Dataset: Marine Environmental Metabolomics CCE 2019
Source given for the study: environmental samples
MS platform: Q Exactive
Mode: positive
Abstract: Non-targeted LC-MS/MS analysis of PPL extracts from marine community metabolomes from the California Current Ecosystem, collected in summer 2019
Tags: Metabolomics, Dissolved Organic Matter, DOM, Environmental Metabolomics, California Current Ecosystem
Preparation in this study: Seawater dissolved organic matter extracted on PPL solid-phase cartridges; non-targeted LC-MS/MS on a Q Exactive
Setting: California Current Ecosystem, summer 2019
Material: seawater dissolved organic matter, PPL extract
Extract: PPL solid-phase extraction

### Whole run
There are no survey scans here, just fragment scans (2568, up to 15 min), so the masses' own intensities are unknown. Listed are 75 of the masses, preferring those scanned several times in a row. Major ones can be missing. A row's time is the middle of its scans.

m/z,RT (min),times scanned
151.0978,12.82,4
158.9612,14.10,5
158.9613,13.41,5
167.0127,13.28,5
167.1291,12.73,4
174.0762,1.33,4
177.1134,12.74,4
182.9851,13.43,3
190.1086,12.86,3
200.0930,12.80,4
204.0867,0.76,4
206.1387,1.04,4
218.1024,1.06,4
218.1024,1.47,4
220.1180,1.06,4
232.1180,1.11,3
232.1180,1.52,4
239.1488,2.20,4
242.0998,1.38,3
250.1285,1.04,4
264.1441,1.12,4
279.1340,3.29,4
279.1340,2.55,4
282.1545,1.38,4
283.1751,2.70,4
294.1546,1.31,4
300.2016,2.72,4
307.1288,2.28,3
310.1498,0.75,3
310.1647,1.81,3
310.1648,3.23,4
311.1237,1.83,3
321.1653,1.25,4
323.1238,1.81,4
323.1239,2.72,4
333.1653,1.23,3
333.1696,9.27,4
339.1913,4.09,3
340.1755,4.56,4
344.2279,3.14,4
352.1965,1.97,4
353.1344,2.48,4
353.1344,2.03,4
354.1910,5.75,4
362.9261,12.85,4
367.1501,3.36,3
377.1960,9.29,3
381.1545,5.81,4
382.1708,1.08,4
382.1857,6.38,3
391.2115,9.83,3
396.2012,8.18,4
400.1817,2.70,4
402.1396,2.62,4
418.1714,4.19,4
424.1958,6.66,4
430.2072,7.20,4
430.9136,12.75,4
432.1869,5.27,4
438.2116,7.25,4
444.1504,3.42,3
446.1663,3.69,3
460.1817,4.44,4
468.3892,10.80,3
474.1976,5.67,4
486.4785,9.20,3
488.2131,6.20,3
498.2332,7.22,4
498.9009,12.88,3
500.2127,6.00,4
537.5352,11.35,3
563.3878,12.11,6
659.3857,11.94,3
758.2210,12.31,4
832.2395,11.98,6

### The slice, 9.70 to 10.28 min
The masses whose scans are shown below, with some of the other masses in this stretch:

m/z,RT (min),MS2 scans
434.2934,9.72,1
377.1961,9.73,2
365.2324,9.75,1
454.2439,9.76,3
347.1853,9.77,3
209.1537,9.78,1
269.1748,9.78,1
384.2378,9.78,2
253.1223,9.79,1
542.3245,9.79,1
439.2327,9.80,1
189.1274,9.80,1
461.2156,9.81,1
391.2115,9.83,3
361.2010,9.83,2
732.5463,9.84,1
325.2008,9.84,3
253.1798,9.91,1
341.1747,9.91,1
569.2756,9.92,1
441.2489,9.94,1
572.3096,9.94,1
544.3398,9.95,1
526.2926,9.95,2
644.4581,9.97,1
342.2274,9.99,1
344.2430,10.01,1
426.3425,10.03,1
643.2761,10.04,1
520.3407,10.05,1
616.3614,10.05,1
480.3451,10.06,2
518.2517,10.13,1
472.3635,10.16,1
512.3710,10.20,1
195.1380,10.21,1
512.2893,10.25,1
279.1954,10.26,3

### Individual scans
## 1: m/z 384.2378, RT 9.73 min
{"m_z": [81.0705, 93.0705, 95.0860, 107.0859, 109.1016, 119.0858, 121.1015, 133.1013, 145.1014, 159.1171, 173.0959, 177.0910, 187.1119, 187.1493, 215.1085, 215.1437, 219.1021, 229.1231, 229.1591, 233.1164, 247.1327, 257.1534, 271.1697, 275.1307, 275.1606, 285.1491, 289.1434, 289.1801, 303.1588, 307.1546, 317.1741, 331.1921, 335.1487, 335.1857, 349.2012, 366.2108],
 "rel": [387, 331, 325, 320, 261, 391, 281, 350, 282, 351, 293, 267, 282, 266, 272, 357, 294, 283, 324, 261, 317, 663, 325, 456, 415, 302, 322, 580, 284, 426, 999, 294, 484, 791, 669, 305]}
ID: Ion C20H34NO6+, likely [M+NH4]+ of C20H30O6; structure open.
Peaks:
349.2012 = C20H29O5+ (H2O + NH3 lost)
335.1857 = C19H27O5+
331.1921 = C20H27O4+ (2 H2O + NH3 lost)
307.1546 = C17H23O5+
289.1801 = C18H25O3+
289.1434 = C17H21O4+
285.1491 = C18H21O3+
271.1697 = C18H23O2+
187.1493 = C14H19+
187.1119 = C13H15O+
177.0910 = C11H13O2+
173.0959 = C12H13O+
159.1171 = C12H15+
145.1014 = C11H13+
133.1013 = C10H13+
121.1015 = C9H13+
119.0858 = C9H11+
109.1016 = C8H13+
107.0859 = C8H11+
95.0860 = C7H11+
93.0705 = C7H9+
81.0705 = C6H9+

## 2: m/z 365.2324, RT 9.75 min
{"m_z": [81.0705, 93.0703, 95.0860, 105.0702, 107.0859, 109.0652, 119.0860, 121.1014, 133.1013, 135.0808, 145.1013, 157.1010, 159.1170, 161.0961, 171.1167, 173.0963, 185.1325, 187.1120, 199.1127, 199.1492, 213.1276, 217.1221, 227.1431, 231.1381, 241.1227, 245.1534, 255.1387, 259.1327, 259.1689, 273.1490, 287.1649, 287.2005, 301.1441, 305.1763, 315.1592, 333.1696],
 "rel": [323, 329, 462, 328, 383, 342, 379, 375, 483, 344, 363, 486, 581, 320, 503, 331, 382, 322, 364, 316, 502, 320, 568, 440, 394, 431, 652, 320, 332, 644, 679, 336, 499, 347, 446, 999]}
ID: Ion C21H33O5+, likely [M+H]+ of C21H32O5; structure open.
Peaks:
305.1763 = C18H25O4+ (C3H8O lost)
287.2005 = C19H27O2+ (C2H6O3 lost)
287.1649 = C18H23O3+
245.1534 = C16H21O2+
231.1381 = C15H19O2+
217.1221 = C14H17O2+
199.1492 = C15H19+
199.1127 = C14H15O+
187.1120 = C13H15O+
185.1325 = C14H17+
173.0963 = C12H13O+
171.1167 = C13H15+
161.0961 = C11H13O+
159.1170 = C12H15+
157.1010 = C12H13+
145.1013 = C11H13+
135.0808 = C9H11O+
133.1013 = C10H13+
121.1014 = C9H13+
119.0860 = C9H11+
109.0652 = C7H9O+
107.0859 = C8H11+
105.0702 = C8H9+
95.0860 = C7H11+
93.0703 = C7H9+
81.0705 = C6H9+

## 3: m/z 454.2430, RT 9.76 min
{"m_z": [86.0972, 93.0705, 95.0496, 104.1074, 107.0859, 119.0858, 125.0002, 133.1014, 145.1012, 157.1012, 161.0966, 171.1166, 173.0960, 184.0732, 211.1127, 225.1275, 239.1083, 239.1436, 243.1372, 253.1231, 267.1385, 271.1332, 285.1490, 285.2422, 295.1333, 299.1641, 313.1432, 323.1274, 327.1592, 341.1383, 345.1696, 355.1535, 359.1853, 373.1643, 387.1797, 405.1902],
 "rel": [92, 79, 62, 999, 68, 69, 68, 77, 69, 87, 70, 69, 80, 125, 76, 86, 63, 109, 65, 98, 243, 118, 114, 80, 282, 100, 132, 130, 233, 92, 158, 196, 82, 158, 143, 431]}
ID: Tentative composition C23H36NO8+.

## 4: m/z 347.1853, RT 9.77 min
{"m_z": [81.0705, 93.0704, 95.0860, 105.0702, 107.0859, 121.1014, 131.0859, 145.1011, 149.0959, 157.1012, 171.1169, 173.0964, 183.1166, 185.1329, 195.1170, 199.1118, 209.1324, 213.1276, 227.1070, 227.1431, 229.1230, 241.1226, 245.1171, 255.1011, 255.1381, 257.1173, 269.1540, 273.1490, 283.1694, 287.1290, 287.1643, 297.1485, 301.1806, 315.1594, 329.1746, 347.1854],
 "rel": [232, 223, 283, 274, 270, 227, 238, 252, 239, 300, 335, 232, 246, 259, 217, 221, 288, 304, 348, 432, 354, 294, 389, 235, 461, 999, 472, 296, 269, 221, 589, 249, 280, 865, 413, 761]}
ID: The ion is C20H27O5+.
Peaks:
347.1854 = precursor
315.1594 = C19H23O4+ (CH4O lost)
301.1806 = C19H25O3+ (CH2O2 lost)
297.1485 = C19H21O3+
287.1643 = C18H23O3+ (C2H4O2 lost)
287.1290 = C17H19O4+ (C3H8O lost)
283.1694 = C19H23O2+ (CH2O2 + H2O lost)
273.1490 = C17H21O3+ (C3H6O2 lost)
269.1540 = C18H21O2+ (C2H6O3 lost)
257.1173 = C16H17O3+ (C4H10O2 lost)
255.1381 = C17H19O2+ (C3H8O3 lost)
245.1171 = C15H17O3+
241.1226 = C16H17O2+
229.1230 = C15H17O2+
227.1431 = C16H19O+
227.1070 = C15H15O2+
213.1276 = C15H17O+
209.1324 = C16H17+
199.1118 = C14H15O+
195.1170 = C15H15+
185.1329 = C14H17+
183.1166 = C14H15+
173.0964 = C12H13O+
171.1169 = C13H15+
157.1012 = C12H13+
149.0959 = C10H13O+
145.1011 = C11H13+
131.0859 = C10H11+
121.1014 = C9H13+
107.0859 = C8H11+
105.0702 = C8H9+
95.0860 = C7H11+
93.0704 = C7H9+
81.0705 = C6H9+

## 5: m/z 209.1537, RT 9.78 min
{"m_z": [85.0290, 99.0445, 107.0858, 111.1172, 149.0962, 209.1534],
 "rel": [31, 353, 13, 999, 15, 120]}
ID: The ion is C13H21O2+.
Peaks:
209.1534 = precursor
111.1172 = C8H15+ (C5H6O2 lost)
99.0445 = C5H7O2+

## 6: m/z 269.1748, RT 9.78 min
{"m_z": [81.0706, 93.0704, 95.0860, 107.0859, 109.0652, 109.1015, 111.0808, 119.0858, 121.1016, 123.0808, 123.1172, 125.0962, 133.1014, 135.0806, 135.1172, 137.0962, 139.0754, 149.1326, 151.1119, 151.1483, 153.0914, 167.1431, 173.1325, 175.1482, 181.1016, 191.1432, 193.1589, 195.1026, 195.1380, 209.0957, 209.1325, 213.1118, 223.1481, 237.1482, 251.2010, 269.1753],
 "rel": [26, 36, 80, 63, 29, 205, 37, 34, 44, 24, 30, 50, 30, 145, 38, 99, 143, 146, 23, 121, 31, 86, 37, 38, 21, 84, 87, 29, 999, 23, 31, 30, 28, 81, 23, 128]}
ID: Ion C15H25O4+, likely [M+H]+ of C15H24O4; structure open.
Peaks:
269.1753 = precursor
195.1380 = C12H19O2+ (C3H6O2 lost)
193.1589 = C13H21O+ (C2H4O3 lost)
191.1432 = C13H19O+ (C2H6O3 lost)
167.1431 = C11H19O+
151.1483 = C11H19+
149.1326 = C11H17+
139.0754 = C8H11O2+
137.0962 = C9H13O+
135.0806 = C9H11O+
125.0962 = C8H13O+
121.1016 = C9H13+
109.1015 = C8H13+
107.0859 = C8H11+
95.0860 = C7H11+

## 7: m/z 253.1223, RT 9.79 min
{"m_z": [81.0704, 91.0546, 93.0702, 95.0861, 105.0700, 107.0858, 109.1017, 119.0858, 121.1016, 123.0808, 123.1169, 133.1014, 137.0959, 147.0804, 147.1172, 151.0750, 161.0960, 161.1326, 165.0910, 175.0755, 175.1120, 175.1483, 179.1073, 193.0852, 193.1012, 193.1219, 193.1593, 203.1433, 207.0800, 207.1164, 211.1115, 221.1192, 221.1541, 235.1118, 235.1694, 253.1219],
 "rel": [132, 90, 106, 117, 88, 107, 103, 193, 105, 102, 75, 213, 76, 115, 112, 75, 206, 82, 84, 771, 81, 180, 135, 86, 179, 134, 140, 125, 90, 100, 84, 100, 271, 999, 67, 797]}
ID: The ion is C17H17O2+.
Peaks:
253.1219 = precursor
235.1118 = C17H15O+ (H2O lost)
211.1115 = C15H15O+ (C2H2O lost)
193.1012 = C15H13+ (C2H4O2 lost)
175.0755 = C11H11O2+ (C6H6 lost)
165.0910 = C10H13O2+ (C7H4 lost)
161.0960 = C11H13O+ (C6H4O lost)
151.0750 = C9H11O2+
147.0804 = C10H11O+
137.0959 = C9H13O+
133.1014 = C10H13+
123.0808 = C8H11O+
121.1016 = C9H13+
119.0858 = C9H11+
107.0858 = C8H11+
105.0700 = C8H9+
95.0861 = C7H11+
93.0702 = C7H9+
91.0546 = C7H7+
81.0704 = C6H9+

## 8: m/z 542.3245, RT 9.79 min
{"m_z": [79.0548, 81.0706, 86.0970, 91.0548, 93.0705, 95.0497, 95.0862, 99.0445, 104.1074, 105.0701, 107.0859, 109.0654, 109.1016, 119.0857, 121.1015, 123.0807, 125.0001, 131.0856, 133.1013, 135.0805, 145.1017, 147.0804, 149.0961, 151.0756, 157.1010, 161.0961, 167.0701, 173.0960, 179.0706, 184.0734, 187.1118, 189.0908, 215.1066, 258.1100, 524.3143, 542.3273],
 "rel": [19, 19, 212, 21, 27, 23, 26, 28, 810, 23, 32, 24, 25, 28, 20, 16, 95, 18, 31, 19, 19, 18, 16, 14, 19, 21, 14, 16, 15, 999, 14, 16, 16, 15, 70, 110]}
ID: LPC 20:5, C28H48NO7P, [M+H]+; lysophosphatidylcholine by its class-specific fragments.
Peaks:
542.3273 = precursor
524.3143 = C28H47NO6P+ (H2O lost)
184.0734 = C5H15NO4P+
125.0001 = C2H6O4P+
104.1074 = C5H14NO+
86.0970 = C5H12N+

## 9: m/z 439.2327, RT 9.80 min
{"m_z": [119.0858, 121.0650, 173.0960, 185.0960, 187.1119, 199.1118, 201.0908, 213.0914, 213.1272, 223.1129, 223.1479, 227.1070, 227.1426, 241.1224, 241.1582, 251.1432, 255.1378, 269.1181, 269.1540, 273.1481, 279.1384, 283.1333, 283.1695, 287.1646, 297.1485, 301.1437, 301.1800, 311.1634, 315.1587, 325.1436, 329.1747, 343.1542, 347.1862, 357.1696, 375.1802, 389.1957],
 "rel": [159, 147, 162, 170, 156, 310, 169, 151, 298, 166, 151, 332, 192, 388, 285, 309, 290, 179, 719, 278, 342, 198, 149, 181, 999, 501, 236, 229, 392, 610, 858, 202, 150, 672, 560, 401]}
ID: Ion C23H35O8+, likely [M+H]+ of C23H34O8; structure open.
Peaks:
389.1957 = C22H29O6+
375.1802 = C21H27O6+
357.1696 = C21H25O5+
347.1862 = C20H27O5+ (C3H8O3 lost)
343.1542 = C20H23O5+
329.1747 = C20H25O4+
325.1436 = C20H21O4+
301.1800 = C19H25O3+
287.1646 = C18H23O3+
241.1224 = C16H17O2+
227.1070 = C15H15O2+
223.1479 = C17H19+
223.1129 = C16H15O+
213.1272 = C15H17O+
213.0914 = C14H13O2+
201.0908 = C13H13O2+
199.1118 = C14H15O+
187.1119 = C13H15O+
185.0960 = C13H13O+
173.0960 = C12H13O+
121.0650 = C8H9O+
119.0858 = C9H11+

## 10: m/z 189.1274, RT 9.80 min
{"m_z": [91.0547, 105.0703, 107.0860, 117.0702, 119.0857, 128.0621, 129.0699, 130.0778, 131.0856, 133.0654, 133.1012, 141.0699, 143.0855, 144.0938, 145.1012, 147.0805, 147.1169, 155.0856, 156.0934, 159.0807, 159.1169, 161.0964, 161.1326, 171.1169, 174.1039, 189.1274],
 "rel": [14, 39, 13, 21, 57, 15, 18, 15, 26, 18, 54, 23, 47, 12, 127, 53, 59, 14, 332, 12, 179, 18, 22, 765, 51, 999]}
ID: The ion is C13H17O+.
Peaks:
189.1274 = precursor
171.1169 = C13H15+ (H2O lost)
159.1169 = C12H15+ (CH2O lost)
156.0934 = C12H12+•
147.1169 = C11H15+ (C2H2O lost)
147.0805 = C10H11O+ (C3H6 lost)
145.1012 = C11H13+ (C2H4O lost)
143.0855 = C11H11+ (C2H6O lost)
133.1012 = C10H13+ (C3H4O lost)
119.0857 = C9H11+ (C4H6O lost)
105.0703 = C8H9+ (C5H8O lost)

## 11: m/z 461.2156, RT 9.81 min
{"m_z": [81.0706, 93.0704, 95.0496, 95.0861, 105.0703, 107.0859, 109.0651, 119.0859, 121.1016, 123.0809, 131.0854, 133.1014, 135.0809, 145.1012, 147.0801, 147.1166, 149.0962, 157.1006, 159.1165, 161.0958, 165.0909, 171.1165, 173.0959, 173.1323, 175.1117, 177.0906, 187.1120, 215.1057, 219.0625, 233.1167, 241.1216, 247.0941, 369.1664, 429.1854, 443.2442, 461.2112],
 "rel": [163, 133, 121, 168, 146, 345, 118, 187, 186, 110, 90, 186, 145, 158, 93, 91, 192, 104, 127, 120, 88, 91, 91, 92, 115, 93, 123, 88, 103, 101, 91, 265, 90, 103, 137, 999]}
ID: Appears at about the same time as scan 9, and the two masses fit one molecule, C23H34O8, as [M+H]+ there and [M+Na]+ here. Without that clue: Small ions: 149.0962 C10H13O+, 145.1012 C11H13+, 135.0809 C9H11O+, 133.1014 C10H13+, 131.0854 C10H11+, 123.0809 C8H11O+, 121.1016 C9H13+, 119.0859 C9H11+, 109.0651 C7H9O+, 107.0859 C8H11+, 105.0703 C8H9+, 95.0861 C7H11+, 95.0496 C6H7O+, 93.0704 C7H9+, 81.0706 C6H9+. Tentative formulas, best first: C19H34N4O7P+ 0.17.

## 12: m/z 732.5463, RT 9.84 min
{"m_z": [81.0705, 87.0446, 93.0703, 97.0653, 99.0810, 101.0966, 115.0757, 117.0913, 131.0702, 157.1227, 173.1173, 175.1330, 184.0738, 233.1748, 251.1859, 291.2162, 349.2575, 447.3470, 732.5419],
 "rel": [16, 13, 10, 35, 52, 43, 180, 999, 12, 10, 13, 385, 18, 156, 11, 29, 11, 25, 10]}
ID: Likely PPG (12), CC(O)COC(C)COC(C)COC(C)COC(C)COC(C)COC(C)COC(C)COC(C)COC(C)COC(C)COC(C)CO (C36H74O13, [M+NH4]+).
Structure candidates for C36H74O13 [M+NH4]+, most likely first:
PPG (12), CC(O)COC(C)COC(C)COC(C)COC(C)COC(C)COC(C)COC(C)COC(C)COC(C)COC(C)COC(C)CO 89%
something else 11%
Peaks:
732.5419 = precursor
233.1748 = C12H25O4+
175.1330 = C9H19O3+
117.0913 = C6H13O2+
115.0757 = C6H11O2+
101.0966 = C6H13O+
99.0810 = C6H11O+

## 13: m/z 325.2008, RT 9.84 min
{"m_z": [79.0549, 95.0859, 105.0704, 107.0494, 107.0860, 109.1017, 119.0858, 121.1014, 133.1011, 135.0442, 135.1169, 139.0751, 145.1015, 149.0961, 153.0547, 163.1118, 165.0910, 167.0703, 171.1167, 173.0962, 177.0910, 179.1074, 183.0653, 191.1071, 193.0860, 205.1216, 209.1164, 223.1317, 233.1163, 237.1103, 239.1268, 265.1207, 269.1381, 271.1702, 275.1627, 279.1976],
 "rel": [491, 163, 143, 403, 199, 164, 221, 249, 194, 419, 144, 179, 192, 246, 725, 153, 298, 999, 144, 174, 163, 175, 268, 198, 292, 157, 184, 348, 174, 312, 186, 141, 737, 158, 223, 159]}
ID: Ion C18H29O5+, likely [M+H]+ of C18H28O5; structure open.
Peaks:
271.1702 = C18H23O2+ (3 H2O lost)
193.0860 = C11H13O3+
191.1071 = C12H15O2+
183.0653 = C9H11O4+
179.1074 = C11H15O2+
177.0910 = C11H13O2+
173.0962 = C12H13O+
171.1167 = C13H15+
167.0703 = C9H11O3+
165.0910 = C10H13O2+
163.1118 = C11H15O+
153.0547 = C8H9O3+
149.0961 = C10H13O+
145.1015 = C11H13+
139.0751 = C8H11O2+
135.1169 = C10H15+
135.0442 = C8H7O2+
133.1011 = C10H13+
121.1014 = C9H13+
119.0858 = C9H11+
109.1017 = C8H13+
107.0860 = C8H11+
107.0494 = C7H7O+
105.0704 = C8H9+
95.0859 = C7H11+
79.0549 = C6H7+

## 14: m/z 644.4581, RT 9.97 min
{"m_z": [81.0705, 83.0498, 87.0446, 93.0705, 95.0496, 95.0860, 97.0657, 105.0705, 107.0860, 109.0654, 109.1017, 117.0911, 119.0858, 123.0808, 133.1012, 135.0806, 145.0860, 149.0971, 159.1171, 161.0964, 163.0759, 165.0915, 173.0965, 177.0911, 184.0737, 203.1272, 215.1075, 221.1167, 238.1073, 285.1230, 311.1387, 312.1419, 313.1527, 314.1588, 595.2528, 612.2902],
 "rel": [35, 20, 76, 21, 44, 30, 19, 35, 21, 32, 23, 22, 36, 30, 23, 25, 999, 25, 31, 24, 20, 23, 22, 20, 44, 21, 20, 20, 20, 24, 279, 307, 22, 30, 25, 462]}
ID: Tentative composition C31H66NO12+. This spectrum alone may not be enough to confirm it.
Peaks:
145.0860 = C7H13O3+
95.0496 = C6H7O+
87.0446 = C4H7O2+

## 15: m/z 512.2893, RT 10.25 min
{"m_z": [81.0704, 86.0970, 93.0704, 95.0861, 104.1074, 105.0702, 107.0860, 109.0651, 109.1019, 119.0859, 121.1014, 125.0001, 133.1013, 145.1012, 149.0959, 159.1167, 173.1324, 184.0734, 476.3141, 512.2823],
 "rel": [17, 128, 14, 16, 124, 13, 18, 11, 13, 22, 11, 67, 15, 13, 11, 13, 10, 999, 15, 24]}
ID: Small ions: 104.1074 C5H14NO+, 86.0970 C5H12N+.

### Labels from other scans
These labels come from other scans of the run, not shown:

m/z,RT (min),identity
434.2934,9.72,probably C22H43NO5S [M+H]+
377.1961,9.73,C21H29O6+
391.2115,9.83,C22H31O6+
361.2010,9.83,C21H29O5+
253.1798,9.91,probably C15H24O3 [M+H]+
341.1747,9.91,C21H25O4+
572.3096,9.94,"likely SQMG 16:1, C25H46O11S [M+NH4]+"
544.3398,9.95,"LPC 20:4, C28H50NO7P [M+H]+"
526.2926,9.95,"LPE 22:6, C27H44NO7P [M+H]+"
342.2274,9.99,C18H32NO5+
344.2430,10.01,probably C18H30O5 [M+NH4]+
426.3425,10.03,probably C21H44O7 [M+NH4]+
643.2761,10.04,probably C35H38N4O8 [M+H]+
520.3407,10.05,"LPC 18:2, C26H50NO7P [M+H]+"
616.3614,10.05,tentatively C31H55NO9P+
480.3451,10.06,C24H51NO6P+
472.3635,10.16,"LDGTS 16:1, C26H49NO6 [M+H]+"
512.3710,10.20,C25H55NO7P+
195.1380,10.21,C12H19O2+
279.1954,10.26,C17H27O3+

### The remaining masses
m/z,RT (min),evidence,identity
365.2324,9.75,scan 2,probably C21H32O5 [M+H]+
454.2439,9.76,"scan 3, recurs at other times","tentatively C23H36NO8+ (perhaps background, or a peak's tail)"
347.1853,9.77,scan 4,C20H27O5+
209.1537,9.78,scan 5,C13H21O2+
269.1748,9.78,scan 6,probably C15H24O4 [M+H]+
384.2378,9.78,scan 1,probably C20H30O6 [M+NH4]+
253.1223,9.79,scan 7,C17H17O2+
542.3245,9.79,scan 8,"LPC 20:5, C28H48NO7P [M+H]+"
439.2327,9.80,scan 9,probably C23H34O8 [M+H]+
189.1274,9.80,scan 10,C13H17O+
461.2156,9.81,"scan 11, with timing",probably [M+Na]+ of the molecule that gives 439.2327 (C23H34O8)
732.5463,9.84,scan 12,"likely PPG (12), C36H74O13 [M+NH4]+, usually a lab contaminant"
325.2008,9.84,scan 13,probably C18H28O5 [M+H]+
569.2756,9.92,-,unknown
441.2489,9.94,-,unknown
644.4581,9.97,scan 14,tentatively C31H66NO12+
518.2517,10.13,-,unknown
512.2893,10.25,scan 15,unknown

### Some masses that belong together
- At 9.80 min, 2 masses probably come from one molecule, C23H34O8: 439.2327 [M+H]+ and 461.2156 [M+Na]+.